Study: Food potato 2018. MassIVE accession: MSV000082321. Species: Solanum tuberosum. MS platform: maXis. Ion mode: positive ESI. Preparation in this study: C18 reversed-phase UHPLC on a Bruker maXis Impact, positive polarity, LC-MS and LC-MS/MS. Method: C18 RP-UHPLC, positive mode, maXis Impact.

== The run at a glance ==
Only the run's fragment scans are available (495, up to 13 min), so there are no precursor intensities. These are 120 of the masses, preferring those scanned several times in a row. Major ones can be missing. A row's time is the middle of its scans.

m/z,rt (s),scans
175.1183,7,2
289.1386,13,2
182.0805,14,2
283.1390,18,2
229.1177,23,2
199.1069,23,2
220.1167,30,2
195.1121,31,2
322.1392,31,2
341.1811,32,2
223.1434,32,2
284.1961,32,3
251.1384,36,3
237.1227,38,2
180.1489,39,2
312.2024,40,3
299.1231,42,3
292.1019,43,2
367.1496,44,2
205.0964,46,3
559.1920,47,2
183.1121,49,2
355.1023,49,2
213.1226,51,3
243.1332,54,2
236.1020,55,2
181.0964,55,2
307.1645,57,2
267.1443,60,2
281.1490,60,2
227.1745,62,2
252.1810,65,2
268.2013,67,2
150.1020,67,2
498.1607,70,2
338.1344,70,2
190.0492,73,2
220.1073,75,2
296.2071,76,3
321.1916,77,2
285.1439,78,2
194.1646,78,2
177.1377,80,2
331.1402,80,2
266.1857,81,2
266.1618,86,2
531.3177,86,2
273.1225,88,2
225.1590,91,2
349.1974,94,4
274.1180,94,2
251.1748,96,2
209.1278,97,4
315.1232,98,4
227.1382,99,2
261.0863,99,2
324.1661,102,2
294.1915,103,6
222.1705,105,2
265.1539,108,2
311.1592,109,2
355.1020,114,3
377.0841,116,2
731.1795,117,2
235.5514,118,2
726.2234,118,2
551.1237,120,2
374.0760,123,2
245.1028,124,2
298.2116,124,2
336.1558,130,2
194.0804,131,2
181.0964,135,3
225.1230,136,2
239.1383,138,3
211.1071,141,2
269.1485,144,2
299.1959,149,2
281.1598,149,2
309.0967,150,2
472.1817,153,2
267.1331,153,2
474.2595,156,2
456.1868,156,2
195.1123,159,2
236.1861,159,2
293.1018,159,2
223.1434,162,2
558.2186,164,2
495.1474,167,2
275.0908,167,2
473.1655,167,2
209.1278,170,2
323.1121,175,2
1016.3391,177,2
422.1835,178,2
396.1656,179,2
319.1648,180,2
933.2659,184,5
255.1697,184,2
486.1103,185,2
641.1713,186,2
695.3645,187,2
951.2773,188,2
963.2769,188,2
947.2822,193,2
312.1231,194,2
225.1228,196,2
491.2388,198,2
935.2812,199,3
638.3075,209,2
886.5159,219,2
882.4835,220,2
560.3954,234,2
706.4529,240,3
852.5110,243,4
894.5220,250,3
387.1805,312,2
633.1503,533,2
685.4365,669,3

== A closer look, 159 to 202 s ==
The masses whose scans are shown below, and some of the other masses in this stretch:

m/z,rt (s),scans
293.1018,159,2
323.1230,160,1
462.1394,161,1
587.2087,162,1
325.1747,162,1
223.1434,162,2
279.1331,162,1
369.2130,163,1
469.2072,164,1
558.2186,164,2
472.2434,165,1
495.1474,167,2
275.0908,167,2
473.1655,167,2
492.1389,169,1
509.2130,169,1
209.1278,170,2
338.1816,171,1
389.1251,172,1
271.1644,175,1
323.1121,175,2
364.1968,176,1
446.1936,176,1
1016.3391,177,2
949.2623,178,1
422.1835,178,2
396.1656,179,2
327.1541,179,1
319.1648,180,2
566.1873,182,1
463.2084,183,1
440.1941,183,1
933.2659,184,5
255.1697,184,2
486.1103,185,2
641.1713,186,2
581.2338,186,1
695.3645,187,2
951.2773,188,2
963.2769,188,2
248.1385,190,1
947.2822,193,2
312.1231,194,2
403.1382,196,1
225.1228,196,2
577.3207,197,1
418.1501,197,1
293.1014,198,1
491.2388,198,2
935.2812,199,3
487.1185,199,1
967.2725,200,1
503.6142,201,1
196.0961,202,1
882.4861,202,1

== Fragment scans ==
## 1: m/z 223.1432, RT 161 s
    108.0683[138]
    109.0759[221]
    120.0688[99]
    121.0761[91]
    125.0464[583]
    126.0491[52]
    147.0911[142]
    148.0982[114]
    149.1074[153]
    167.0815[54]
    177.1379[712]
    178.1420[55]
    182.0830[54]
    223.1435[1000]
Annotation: Ion formula C12H19N2O2+; adduct and structure open.
Peaks:
109.0759 C6H9N2+ loss of C6H10O2
121.0761 C7H9N2+ loss of C5H10O2
147.0911 C9H11N2+ loss of C3H8O2
149.1074 C9H13N2+ loss of C3H6O2
167.0815 C8H11N2O2+ loss of C4H8
177.1379 C11H17N2+ loss of CH2O2
223.1435 precursor

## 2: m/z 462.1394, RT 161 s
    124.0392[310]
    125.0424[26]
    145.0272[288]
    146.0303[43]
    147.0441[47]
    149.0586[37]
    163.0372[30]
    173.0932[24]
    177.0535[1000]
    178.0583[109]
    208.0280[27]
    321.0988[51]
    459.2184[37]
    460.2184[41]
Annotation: Ion C22H24NO10+, likely [M+H]+ of C22H23NO10; structure open.
Possible structures for C22H23NO10 [M+H]+ (probability):
COc1cc(C=CC(=O)OCC2OC(OC(=O)c3cccnc3)C(O)C(O)C2O)ccc1O (in silico), p=10%
COc1cc(C=CC(=O)OCC2OC([n+]3cccc(C(=O)[O-])c3)C(O)C(O)C2O)ccc1O (in silico), p=6%
not listed, p=84%
Peaks:
124.0392 C6H6NO2+
145.0272 C9H5O2+
147.0441 C9H7O2+
177.0535 C10H9O3+

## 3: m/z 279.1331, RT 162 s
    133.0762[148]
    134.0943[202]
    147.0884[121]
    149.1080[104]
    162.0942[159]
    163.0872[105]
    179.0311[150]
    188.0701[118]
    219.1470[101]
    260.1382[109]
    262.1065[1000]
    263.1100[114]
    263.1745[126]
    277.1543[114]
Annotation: Losses from the precursor: NH3 to 262.1065, C3H9NO2 to 188.0701, C6H10O4 to 133.0762. Ranked ion formulas (unconfirmed): C14H19N2O4+ 0.90. Top candidate: [M+H]+ of C14H18N2O4. Under C14H19N2O4+: fragments: 262.1065 C14H16NO4+, 188.0701 C11H10NO2+, 163.0872 C9H11N2O+, 149.1080 C9H13N2+, 133.0762 C8H9N2+. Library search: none.

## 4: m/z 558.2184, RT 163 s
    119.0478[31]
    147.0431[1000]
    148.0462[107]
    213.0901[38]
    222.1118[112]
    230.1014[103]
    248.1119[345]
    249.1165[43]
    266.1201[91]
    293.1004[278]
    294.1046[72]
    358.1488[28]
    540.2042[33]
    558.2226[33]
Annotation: Ion C25H36NO13+, likely [M+H]+ of C25H35NO13; structure open.
Peaks:
147.0431 C9H7O2+
222.1118 C12H16NO3+
230.1014 C10H16NO5+
248.1119 C10H18NO6+
266.1201 C10H20NO7+
293.1004 C15H17O6+

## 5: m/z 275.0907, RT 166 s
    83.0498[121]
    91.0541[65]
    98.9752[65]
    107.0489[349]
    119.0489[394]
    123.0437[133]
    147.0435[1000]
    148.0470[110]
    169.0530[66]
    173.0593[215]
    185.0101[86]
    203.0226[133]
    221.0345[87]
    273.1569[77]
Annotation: Ion formula C15H15O5+; adduct and structure open.
Peaks:
83.0498 C5H7O+ loss of C10H8O4
91.0541 C7H7+ loss of C8H8O5
107.0489 C7H7O+ loss of C8H8O4
119.0489 C8H7O+ loss of C7H8O4
123.0437 C7H7O2+ loss of C8H8O3
147.0435 C9H7O2+ loss of C6H8O3
173.0593 C11H9O2+ loss of C4H6O3

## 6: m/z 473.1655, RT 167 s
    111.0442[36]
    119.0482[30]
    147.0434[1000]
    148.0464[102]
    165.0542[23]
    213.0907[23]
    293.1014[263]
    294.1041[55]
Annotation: Ion C21H29O12+, likely [M+H]+ of C21H28O12; structure open.
Possible structures for C21H28O12 [M+H]+ (probability):
CC1OC(OCC2OC(O)C(O)C(O)C2O)C(O)C(O)C1OC(=O)C=Cc1ccc(O)cc1 (in silico), p=10%
CC1OC(OCC2OC(O)C(O)C(O)C2O)C(OC(=O)C=Cc2ccc(O)cc2)C(O)C1O (in silico), p=5%
not listed, p=85%
Peaks:
147.0434 C9H7O2+
293.1014 C15H17O6+ loss of C6H12O6

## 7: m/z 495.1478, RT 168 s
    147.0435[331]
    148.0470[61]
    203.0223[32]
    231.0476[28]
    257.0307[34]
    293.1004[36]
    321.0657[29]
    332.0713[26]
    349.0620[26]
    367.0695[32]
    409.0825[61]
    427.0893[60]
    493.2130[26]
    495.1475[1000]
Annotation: Appears at about the same time as scan 6, and the two masses fit one molecule, C21H28O12, as [M+H]+ there and [M+Na]+ here. The ion is then C21H28NaO12+.
Peaks:
147.0435 C9H7O2+
495.1475 precursor

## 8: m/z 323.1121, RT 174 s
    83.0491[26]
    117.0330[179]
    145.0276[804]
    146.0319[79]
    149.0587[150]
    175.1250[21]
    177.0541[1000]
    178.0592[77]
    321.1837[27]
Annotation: [M+H-H2O]+ of C16H20O8; a weak lead is COc1cc(C=CC(=O)OC2C(C)OC(O)C(O)C2O)ccc1O or something close to it.
Possible structures for C16H20O8 [M+H-H2O]+ (probability):
COc1cc(C=CC(=O)OC2C(C)OC(O)C(O)C2O)ccc1O, p=40%
COc1cc(C=CC(=O)OC2C(O)C(C)OC(O)C2O)ccc1O, p=6%
COc1cc(C=CC(=O)OC2C(O)OC(C)C(O)C2O)ccc1O, p=6%
not listed, p=48%
Peaks:
117.0330 C8H5O+
145.0276 C9H5O2+ loss of C7H14O5
149.0587 C9H9O2+ loss of C7H10O5
177.0541 C10H9O3+ loss of C6H10O4

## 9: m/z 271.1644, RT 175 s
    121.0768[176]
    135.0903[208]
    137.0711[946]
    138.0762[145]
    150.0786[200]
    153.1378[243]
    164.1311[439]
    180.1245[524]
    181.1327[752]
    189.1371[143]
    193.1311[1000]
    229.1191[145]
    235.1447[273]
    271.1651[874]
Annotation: Tentative composition C13H23N2O4+. This ion alone may not settle the call.
Peaks:
121.0768 C7H9N2+ loss of C6H14O4
135.0903 C8H11N2+ loss of C5H12O4
137.0711 C7H9N2O+ loss of C6H14O3
153.1378 C9H17N2+ loss of C4H6O4
181.1327 C10H17N2O+ loss of C3H6O3
189.1371 C12H17N2+
193.1311 C11H17N2O+ loss of C2H6O3
229.1191 C10H17N2O4+ loss of C3H6
235.1447 C13H19N2O2+ loss of 2 H2O
271.1651 precursor

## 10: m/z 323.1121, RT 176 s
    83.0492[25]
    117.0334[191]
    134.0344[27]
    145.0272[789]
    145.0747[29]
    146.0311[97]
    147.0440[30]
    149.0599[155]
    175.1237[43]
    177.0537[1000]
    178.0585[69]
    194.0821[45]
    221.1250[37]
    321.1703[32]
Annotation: [M+H-H2O]+ of C16H20O8; a weak lead is COc1cc(C=CC(=O)OC2C(C)OC(O)C(O)C2O)ccc1O or something close to it. Likely class: Cinnamic acids and derivatives.
Possible structures for C16H20O8 [M+H-H2O]+ (probability):
COc1cc(C=CC(=O)OC2C(C)OC(O)C(O)C2O)ccc1O, p=40%
COc1cc(C=CC(=O)OC2C(O)C(C)OC(O)C2O)ccc1O, p=6%
COc1cc(C=CC(=O)OC2C(O)OC(C)C(O)C2O)ccc1O, p=6%
not listed, p=48%
Peaks:
117.0334 C8H5O+
145.0272 C9H5O2+ loss of C7H14O5
149.0599 C9H9O2+ loss of C7H10O5
177.0537 C10H9O3+ loss of C6H10O4

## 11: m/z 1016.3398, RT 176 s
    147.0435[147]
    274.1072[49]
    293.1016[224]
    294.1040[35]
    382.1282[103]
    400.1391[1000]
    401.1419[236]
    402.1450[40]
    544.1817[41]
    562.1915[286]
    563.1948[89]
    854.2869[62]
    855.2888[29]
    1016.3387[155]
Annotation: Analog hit: a known compound | COc1cc(-c2[o+]c3cccc(OC4OC(CO)C(O)C(O)C4O)c3cc2OC2OC(COC3OC(C)C(OC(=O)C=Cc4ccc(O)cc4)C(O)C3O)C(O)C(O)C2O)cc(O)c1O | [M]+ | delta +99.0684 | +C5H9NO. That gives C48H58NO23+. The scaffold is a hypothesis.
Peaks:
147.0435 C9H7O2+
293.1016 C15H17O6+
400.1391 C21H22NO7+
1016.3387 precursor

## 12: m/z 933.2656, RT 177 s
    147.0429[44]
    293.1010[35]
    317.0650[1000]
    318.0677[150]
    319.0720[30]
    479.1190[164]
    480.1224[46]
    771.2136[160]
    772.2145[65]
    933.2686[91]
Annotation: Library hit: Petunidin-3-coumaroyl rutinoside-5-glucoside; C43H49O23; [M]+; COc1cc(-c2[o+]c3cc(O)cc(OC4OC(CO)C(O)C(O)C4O)c3cc2OC2OC(COC3OC(C)C(OC(=O)C=Cc4ccc(O)cc4)C(O)C3O)C(O)C(O)C2O)cc(O)c1O. No standard was run, so an isomer is possible.
Peaks:
317.0650 C16H13O7+
933.2686 precursor

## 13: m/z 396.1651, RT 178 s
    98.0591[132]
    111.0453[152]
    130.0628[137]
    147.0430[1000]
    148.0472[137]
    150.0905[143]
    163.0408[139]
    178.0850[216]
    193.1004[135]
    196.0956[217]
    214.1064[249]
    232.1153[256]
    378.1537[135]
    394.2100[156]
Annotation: Losses from the precursor: H2O to 378.1537. No confident formula. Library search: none.

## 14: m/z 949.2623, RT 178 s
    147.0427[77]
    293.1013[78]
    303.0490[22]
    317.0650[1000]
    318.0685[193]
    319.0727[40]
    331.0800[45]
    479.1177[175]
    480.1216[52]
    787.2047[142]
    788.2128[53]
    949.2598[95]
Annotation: [M]+ of C43H49O24; a weak lead is COc1cc(-c2[o+]c3cc(O)cc(OC4OC(CO)C(O)C(O)C4O)c3cc2OC2OC(COC3OC(C)C(OC(=O)C=Cc4ccc(O)c(O)c4)C(O)C3O)C(O)C(O)C2O)cc(O)c1O or something close to it.
Possible structures for C43H49O24 [M]+ (probability):
COc1cc(-c2[o+]c3cc(O)cc(OC4OC(CO)C(O)C(O)C4O)c3cc2OC2OC(COC3OC(C)C(OC(=O)C=Cc4ccc(O)c(O)c4)C(O)C3O)C(O)C(O)C2O)cc(O)c1O, p=38%
COc1cc(-c2[o+]c3cc(O)cc(OC4OC(CO)C(O)C(O)C4O)c3cc2OC2OC(COC3OC(C)C(O)C(O)C3O)C(O)C(OC(=O)C=Cc3ccc(O)c(O)c3)C2O)cc(O)c1O, p=6%
not listed, p=56%
Peaks:
147.0427 C9H7O2+
293.1013 C15H17O6+
317.0650 C16H13O7+
331.0800 C17H15O7+
479.1177 C22H23O12+
787.2047 C37H39O19+ loss of C6H10O5
949.2598 precursor

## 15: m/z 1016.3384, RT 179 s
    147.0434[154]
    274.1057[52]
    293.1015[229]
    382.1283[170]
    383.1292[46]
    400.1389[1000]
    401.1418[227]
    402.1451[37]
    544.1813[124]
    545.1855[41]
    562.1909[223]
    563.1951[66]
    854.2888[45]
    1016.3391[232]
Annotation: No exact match. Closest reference: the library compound, COc1cc(-c2[o+]c3cccc(OC4OC(CO)C(O)C(O)C4O)c3cc2OC2OC(COC3OC(C)C(OC(=O)C=Cc4ccc(O)cc4)C(O)C3O)C(O)C(O)C2O)cc(O)c1O ([M]+ 917.2710), shifted by +99.0684 (+C5H9NO). Ion formula C48H58NO23+. Treat the relationship as a lead only.
Peaks:
147.0434 C9H7O2+
293.1015 C15H17O6+
400.1389 C21H22NO7+
1016.3391 precursor

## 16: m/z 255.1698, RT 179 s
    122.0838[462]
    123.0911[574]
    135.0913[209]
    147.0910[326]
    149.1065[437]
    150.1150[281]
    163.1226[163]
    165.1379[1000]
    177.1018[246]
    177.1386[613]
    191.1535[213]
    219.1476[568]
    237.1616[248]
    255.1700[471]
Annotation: Ion C13H23N2O3+, likely [M+H]+ of C13H22N2O3; structure open.
Peaks:
123.0911 C7H11N2+ loss of C6H12O3
135.0913 C8H11N2+ loss of C5H12O3
149.1065 C9H13N2+ loss of C4H10O3
163.1226 C10H15N2+ loss of C3H8O3
165.1379 C10H17N2+ loss of C3H6O3
177.1018 C10H13N2O+
177.1386 C11H17N2+ loss of C2H6O3
191.1535 C12H19N2+ loss of CH2O2 + H2O
219.1476 C13H19N2O+ loss of 2 H2O
255.1700 precursor

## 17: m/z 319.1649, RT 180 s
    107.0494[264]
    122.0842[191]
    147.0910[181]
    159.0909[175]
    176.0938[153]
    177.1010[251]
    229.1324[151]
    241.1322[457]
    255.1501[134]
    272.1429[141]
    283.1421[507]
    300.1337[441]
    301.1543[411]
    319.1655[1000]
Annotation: Tentative composition C17H23N2O4+.
Peaks:
107.0494 C7H7O+
147.0910 C9H11N2+ loss of C8H12O4
159.0909 C10H11N2+ loss of C7H12O4
177.1010 C10H13N2O+ loss of C7H10O3
229.1324 C14H17N2O+ loss of C3H6O3
241.1322 C15H17N2O+ loss of C2H6O3
255.1501 C16H19N2O+ loss of CH2O2 + H2O
283.1421 C17H19N2O2+ loss of 2 H2O
301.1543 C17H21N2O3+ loss of H2O
319.1655 precursor

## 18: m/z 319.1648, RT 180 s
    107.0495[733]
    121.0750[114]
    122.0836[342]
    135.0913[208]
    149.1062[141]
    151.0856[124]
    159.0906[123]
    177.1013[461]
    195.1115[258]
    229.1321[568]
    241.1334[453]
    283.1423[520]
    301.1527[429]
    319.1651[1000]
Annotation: Ion C17H23N2O4+, likely [M+H]+ of C17H22N2O4; structure open.
Peaks:
107.0495 C7H7O+
121.0750 C7H9N2+ loss of C10H14O4
135.0913 C8H11N2+ loss of C9H12O4
149.1062 C9H13N2+ loss of C8H10O4
151.0856 C8H11N2O+ loss of C9H12O3
159.0906 C10H11N2+ loss of C7H12O4
177.1013 C10H13N2O+ loss of C7H10O3
195.1115 C10H15N2O2+ loss of C7H8O2
229.1321 C14H17N2O+ loss of C3H6O3
241.1334 C15H17N2O+ loss of C2H6O3
283.1423 C17H19N2O2+ loss of 2 H2O
301.1527 C17H21N2O3+ loss of H2O
319.1651 precursor

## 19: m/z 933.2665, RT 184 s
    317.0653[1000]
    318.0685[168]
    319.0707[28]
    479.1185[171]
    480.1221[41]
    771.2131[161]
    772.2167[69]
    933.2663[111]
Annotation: C43H49O23, seen as [M]+. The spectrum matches Petunidin-3-coumaroyl rutinoside-5-glucoside, COc1cc(-c2[o+]c3cc(O)cc(OC4OC(CO)C(O)C(O)C4O)c3cc2OC2OC(COC3OC(C)C(OC(=O)C=Cc4ccc(O)cc4)C(O)C3O)C(O)C(O)C2O)cc(O)c1O (MSI level 2). No standard was run, so an isomer is possible.
Peaks:
317.0653 C16H13O7+
933.2663 precursor

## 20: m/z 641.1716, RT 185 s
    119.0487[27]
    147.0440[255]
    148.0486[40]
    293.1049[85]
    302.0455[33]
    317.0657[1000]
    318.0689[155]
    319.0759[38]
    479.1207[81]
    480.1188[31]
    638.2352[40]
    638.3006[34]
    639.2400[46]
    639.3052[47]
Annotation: Ion formula C28H33O17+; adduct and structure open.
Peaks:
147.0440 C9H7O2+
317.0657 C16H13O7+

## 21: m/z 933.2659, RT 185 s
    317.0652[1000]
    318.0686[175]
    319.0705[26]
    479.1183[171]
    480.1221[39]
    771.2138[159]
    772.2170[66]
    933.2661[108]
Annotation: [M]+, C43H49O23, COc1cc(-c2[o+]c3cc(O)cc(OC4OC(CO)C(O)C(O)C4O)c3cc2OC2OC(COC3OC(C)C(OC(=O)C=Cc4ccc(O)cc4)C(O)C3O)C(O)C(O)C2O)cc(O)c1O, Petunidin-3-coumaroyl rutinoside-5-glucoside [level 2] No standard was run, so an isomer is possible.
Peaks:
317.0652 C16H13O7+
933.2661 precursor

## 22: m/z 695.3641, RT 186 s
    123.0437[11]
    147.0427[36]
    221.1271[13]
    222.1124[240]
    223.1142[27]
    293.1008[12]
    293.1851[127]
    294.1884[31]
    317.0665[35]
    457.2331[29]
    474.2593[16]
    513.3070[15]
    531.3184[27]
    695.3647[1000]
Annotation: Ion C37H51N4O9+, likely [M+H]+ of C37H50N4O9; structure open.
Possible structures for C37H50N4O9 [M+H]+ (probability):
NCCCN(CCCCN(CCCNC(=O)CCc1ccc(O)c(O)c1)C(=O)CCc1ccc(O)c(O)c1)C(=O)CCc1ccc(O)c(O)c1, p=19%
O=C(CCc1ccc(O)c(O)c1)NCCCNCCCCN(CCCNC(=O)CCc1ccc(O)c(O)c1)C(=O)CCc1ccc(O)c(O)c1 (in silico), p=19%
not listed, p=62%
Peaks:
123.0437 C7H7O2+
147.0427 C9H7O2+
221.1271 C12H17N2O2+
222.1124 C12H16NO3+
293.1851 C16H25N2O3+
695.3647 precursor

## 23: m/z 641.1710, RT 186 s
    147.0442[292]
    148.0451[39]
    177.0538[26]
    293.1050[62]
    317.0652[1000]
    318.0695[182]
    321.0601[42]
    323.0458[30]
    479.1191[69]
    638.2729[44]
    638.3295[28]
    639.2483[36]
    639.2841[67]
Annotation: Ion formula C28H33O17+; adduct and structure open.
Peaks:
147.0442 C9H7O2+
317.0652 C16H13O7+
321.0601 C15H13O8+
479.1191 C22H23O12+ loss of C6H10O5

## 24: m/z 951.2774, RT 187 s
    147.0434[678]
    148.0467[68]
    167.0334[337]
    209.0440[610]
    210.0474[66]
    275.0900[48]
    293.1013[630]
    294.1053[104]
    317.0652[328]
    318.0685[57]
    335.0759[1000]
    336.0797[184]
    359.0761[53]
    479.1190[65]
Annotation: Ion C43H51O24+, likely [M+H]+ of C43H50O24; structure open.
Peaks:
147.0434 C9H7O2+
167.0334 C8H7O4+
209.0440 C10H9O5+
275.0900 C15H15O5+
293.1013 C15H17O6+
317.0652 C16H13O7+
335.0759 C16H15O8+
359.0761 C18H15O8+

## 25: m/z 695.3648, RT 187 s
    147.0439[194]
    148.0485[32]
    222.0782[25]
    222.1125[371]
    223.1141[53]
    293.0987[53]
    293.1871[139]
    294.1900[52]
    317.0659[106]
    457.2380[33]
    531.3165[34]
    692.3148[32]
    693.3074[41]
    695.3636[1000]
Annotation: Ion C37H51N4O9+, likely [M+H]+ of C37H50N4O9; structure open.
Possible structures for C37H50N4O9 [M+H]+ (probability):
NCCCN(CCCCN(CCCNC(=O)CCc1ccc(O)c(O)c1)C(=O)CCc1ccc(O)c(O)c1)C(=O)CCc1ccc(O)c(O)c1, p=23%
O=C(CCc1ccc(O)c(O)c1)NCCCNCCCCN(CCCNC(=O)CCc1ccc(O)c(O)c1)C(=O)CCc1ccc(O)c(O)c1 (in silico), p=13%
not listed, p=64%
Peaks:
147.0439 C9H7O2+
222.1125 C12H16NO3+
695.3636 precursor

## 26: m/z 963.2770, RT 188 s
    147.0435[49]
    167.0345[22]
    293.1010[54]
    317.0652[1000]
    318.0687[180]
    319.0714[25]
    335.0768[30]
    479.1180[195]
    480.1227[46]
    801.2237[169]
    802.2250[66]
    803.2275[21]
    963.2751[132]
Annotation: [M]+ of C44H51O24; a weak lead is COc1cc(C=CC(=O)OC2C(C)OC(OCC3OC(Oc4cc5c(OC6OC(CO)C(O)C(O)C6O)cc(O)cc5[o+]c4-c4cc(O)c(O)c(OC)c4)C(O)C(O)C3O)C(O)C2O)ccc1O or something close to it.
Possible structures for C44H51O24 [M]+ (probability):
COc1cc(C=CC(=O)OC2C(C)OC(OCC3OC(Oc4cc5c(OC6OC(CO)C(O)C(O)C6O)cc(O)cc5[o+]c4-c4cc(O)c(O)c(OC)c4)C(O)C(O)C3O)C(O)C2O)ccc1O, p=33%
COc1ccc(C=CC(=O)OC2C(C)OC(OCC3OC(Oc4cc5c(OC6OC(CO)C(O)C(O)C6O)cc(O)cc5[o+]c4-c4cc(O)c(O)c(OC)c4)C(O)C(O)C3O)C(O)C2O)cc1O, p=4%
COc1cc(C=CC(=O)OC2C(O)C(C)OC(OC3C(CO)OC(Oc4cc5c(OC6OC(CO)C(O)C(O)C6O)cc(O)cc5[o+]c4-c4cc(O)c(O)c(OC)c4)C(O)C3O)C2O)ccc1O, p=4%
not listed, p=59%
Peaks:
147.0435 C9H7O2+
293.1010 C15H17O6+
317.0652 C16H13O7+
479.1180 C22H23O12+
963.2751 precursor

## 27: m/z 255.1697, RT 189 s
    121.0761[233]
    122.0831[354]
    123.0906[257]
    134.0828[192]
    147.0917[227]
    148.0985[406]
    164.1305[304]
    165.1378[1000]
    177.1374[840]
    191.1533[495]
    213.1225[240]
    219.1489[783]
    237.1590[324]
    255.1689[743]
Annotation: Ion C13H23N2O3+, likely [M+H]+ of C13H22N2O3; structure open.
Peaks:
121.0761 C7H9N2+ loss of C6H14O3
123.0906 C7H11N2+ loss of C6H12O3
165.1378 C10H17N2+ loss of C3H6O3
177.1374 C11H17N2+ loss of C2H6O3
191.1533 C12H19N2+ loss of CH2O2 + H2O
213.1225 C10H17N2O3+ loss of C3H6
219.1489 C13H19N2O+ loss of 2 H2O
237.1590 C13H21N2O2+ loss of H2O
255.1689 precursor

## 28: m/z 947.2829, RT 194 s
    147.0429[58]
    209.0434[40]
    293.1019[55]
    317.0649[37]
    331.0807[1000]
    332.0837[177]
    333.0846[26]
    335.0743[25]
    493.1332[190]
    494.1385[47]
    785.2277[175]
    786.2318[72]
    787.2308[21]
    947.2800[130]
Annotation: [M]+ of C44H51O23; a weak lead is Malvidin-3-(p-coumaroyl)-rutinoside-5-glucoside, COc1cc(-c2[o+]c3cc(O)cc(OC4OC(CO)C(O)C(O)C4O)c3cc2OC2OC(COC3OC(C)C(OC(=O)C=Cc4ccc(O)cc4)C(O)C3O)C(O)C(O)C2O)cc(OC)c1O or something close to it.
Peaks:
147.0429 C9H7O2+
209.0434 C10H9O5+
293.1019 C15H17O6+
331.0807 C17H15O7+
493.1332 C23H25O12+
785.2277 C38H41O18+ loss of C6H10O5
947.2800 precursor

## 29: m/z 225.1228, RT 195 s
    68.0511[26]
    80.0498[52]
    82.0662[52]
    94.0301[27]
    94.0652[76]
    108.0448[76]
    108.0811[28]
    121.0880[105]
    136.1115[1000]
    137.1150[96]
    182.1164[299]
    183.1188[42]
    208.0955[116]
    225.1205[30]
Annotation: Ion C11H17N2O3+, likely [M+H]+ of C11H16N2O3; structure open.
Peaks:
80.0498 C5H6N+ loss of C6H11NO3
94.0652 C6H8N+ loss of C5H9NO3
108.0448 C6H6NO+ loss of C5H11NO2
136.1115 C9H14N+ loss of C2H3NO3
182.1164 C10H16NO2+ loss of HNCO
208.0955 C11H14NO3+ loss of NH3
225.1205 precursor

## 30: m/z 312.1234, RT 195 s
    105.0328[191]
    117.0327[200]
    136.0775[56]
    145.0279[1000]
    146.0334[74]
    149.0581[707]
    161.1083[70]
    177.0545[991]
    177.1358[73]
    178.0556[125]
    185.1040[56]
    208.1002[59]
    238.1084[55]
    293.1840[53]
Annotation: Ion formula C18H18NO4+; adduct and structure open.
Peaks:
105.0328 C7H5O+
117.0327 C8H5O+ loss of C10H13NO3
145.0279 C9H5O2+ loss of C9H13NO2
149.0581 C9H9O2+ loss of C9H9NO2
177.0545 C10H9O3+ loss of C8H9NO

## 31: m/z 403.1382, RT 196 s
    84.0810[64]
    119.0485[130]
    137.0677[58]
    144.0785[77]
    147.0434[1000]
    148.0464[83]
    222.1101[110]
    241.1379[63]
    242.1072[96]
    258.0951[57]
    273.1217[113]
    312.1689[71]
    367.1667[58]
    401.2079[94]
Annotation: Tentative composition C21H23O8+.
Peaks:
119.0485 C8H7O+
147.0434 C9H7O2+

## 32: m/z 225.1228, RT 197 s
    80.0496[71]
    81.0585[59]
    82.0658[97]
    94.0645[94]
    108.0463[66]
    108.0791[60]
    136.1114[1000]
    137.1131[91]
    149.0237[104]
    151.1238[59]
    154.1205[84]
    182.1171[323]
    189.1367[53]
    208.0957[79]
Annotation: Ion C11H17N2O3+, likely [M+H]+ of C11H16N2O3; structure open.
Peaks:
80.0496 C5H6N+ loss of C6H11NO3
82.0658 C5H8N+ loss of C6H9NO3
94.0645 C6H8N+ loss of C5H9NO3
108.0791 C7H10N+ loss of C4H7NO3
136.1114 C9H14N+ loss of C2H3NO3
182.1171 C10H16NO2+ loss of HNCO
208.0957 C11H14NO3+ loss of NH3

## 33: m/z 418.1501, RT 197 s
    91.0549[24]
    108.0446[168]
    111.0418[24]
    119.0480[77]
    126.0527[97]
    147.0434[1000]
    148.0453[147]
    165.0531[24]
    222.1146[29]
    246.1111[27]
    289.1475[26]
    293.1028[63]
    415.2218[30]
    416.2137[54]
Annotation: Ion C21H24NO8+, likely [M+H]+ of C21H23NO8; structure open.
Peaks:
108.0446 C6H6NO+
119.0480 C8H7O+
147.0434 C9H7O2+

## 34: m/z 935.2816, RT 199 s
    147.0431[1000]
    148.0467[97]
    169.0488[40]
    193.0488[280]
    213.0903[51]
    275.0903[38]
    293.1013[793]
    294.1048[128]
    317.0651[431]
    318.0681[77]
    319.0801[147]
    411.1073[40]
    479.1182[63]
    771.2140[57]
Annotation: Tentative composition C43H51O23+.
Peaks:
147.0431 C9H7O2+
169.0488 C8H9O4+
193.0488 C10H9O4+
213.0903 C14H13O2+
293.1013 C15H17O6+
317.0651 C16H13O7+
319.0801 C16H15O7+

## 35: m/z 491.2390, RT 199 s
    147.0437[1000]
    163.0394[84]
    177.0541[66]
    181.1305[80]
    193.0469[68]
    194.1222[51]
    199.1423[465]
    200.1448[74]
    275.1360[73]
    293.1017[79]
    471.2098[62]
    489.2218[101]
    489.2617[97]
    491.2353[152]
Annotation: Tentative composition C25H35N2O8+.
Peaks:
147.0437 C9H7O2+
163.0394 C9H7O3+
177.0541 C10H9O3+
199.1423 C10H19N2O2+
275.1360 C15H19N2O3+
293.1017 C15H17O6+ loss of C10H18N2O2
491.2353 precursor

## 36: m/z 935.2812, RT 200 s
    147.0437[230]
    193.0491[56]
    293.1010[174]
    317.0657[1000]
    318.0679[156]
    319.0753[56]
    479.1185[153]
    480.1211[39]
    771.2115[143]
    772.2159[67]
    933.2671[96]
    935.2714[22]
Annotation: Tentative composition C43H51O23+.
Peaks:
147.0437 C9H7O2+
193.0491 C10H9O4+
293.1010 C15H17O6+
317.0657 C16H13O7+

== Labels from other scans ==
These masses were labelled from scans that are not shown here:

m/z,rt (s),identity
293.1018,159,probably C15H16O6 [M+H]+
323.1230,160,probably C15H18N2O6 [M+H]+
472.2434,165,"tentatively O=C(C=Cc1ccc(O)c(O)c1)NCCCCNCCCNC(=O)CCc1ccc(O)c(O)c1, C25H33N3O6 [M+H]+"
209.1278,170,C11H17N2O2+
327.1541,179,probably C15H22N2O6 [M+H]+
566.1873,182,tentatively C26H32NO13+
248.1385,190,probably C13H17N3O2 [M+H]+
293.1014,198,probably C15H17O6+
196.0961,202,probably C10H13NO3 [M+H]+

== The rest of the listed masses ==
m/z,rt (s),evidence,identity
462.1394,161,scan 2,probably C22H23NO10 [M+H]+
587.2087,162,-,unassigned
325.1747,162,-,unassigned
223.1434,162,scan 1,C12H19N2O2+
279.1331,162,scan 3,unassigned
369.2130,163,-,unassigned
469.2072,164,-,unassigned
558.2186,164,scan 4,probably C25H35NO13 [M+H]+
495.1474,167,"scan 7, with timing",probably [M+Na]+ of the molecule that gives 473.1655 (C21H28O12)
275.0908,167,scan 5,C15H15O5+
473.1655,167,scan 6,probably C21H28O12 [M+H]+
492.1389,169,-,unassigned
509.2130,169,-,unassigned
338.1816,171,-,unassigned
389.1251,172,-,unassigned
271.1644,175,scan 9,tentatively C13H23N2O4+
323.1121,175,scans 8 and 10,"tentatively COc1cc(C=CC(=O)OC2C(C)OC(O)C(O)C2O)ccc1O or an isomer, C16H20O8 [M+H-H2O]+"
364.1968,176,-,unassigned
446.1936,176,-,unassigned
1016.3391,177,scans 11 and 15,C48H58NO23+
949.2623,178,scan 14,"tentatively COc1cc(-c2[o+]c3cc(O)cc(OC4OC(CO)C(O)C(O)C4O)c3cc2OC2OC(COC3OC(C)C(OC(=O)C=Cc4ccc(O)c(O)c4)C(O)C3O)C(O)C(O)C2O)cc(O)c1O or an isomer, C43H49O24 [M]+"
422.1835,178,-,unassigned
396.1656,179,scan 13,unassigned
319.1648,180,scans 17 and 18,probably C17H22N2O4 [M+H]+
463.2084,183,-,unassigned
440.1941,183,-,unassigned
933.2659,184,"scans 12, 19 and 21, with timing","putatively Petunidin-3-coumaroyl rutinoside-5-glucoside or an isomer, C43H49O23 [M]+, though it may just be [M+H-H2O]+ of the molecule that gives 951.2773 (C43H50O24)"
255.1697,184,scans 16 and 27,probably C13H22N2O3 [M+H]+
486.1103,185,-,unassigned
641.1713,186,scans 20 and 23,C28H33O17+
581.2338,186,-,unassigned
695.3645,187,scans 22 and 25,probably C37H50N4O9 [M+H]+
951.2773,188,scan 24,probably C43H50O24 [M+H]+
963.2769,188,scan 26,"tentatively COc1cc(C=CC(=O)OC2C(C)OC(OCC3OC(Oc4cc5c(OC6OC(CO)C(O)C(O)C6O)cc(O)cc5[o+]c4-c4cc(O)c(O)c(OC)c4)C(O)C(O)C3O)C(O)C2O)ccc1O or an isomer, C44H51O24 [M]+"
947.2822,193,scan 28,"tentatively Malvidin-3-(p-coumaroyl)-rutinoside-5-glucoside or an isomer, C44H51O23 [M]+"
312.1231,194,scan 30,C18H18NO4+
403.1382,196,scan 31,tentatively C21H23O8+
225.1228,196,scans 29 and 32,probably C11H16N2O3 [M+H]+
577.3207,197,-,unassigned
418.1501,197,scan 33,probably C21H23NO8 [M+H]+
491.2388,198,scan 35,tentatively C25H35N2O8+
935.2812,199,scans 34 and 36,tentatively C43H51O23+
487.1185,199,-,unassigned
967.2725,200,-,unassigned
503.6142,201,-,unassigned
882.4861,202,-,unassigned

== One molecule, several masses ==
- At 167 s, 2 masses probably come from one molecule, C21H28O12: 473.1655 [M+H]+ and 495.1474 [M+Na]+.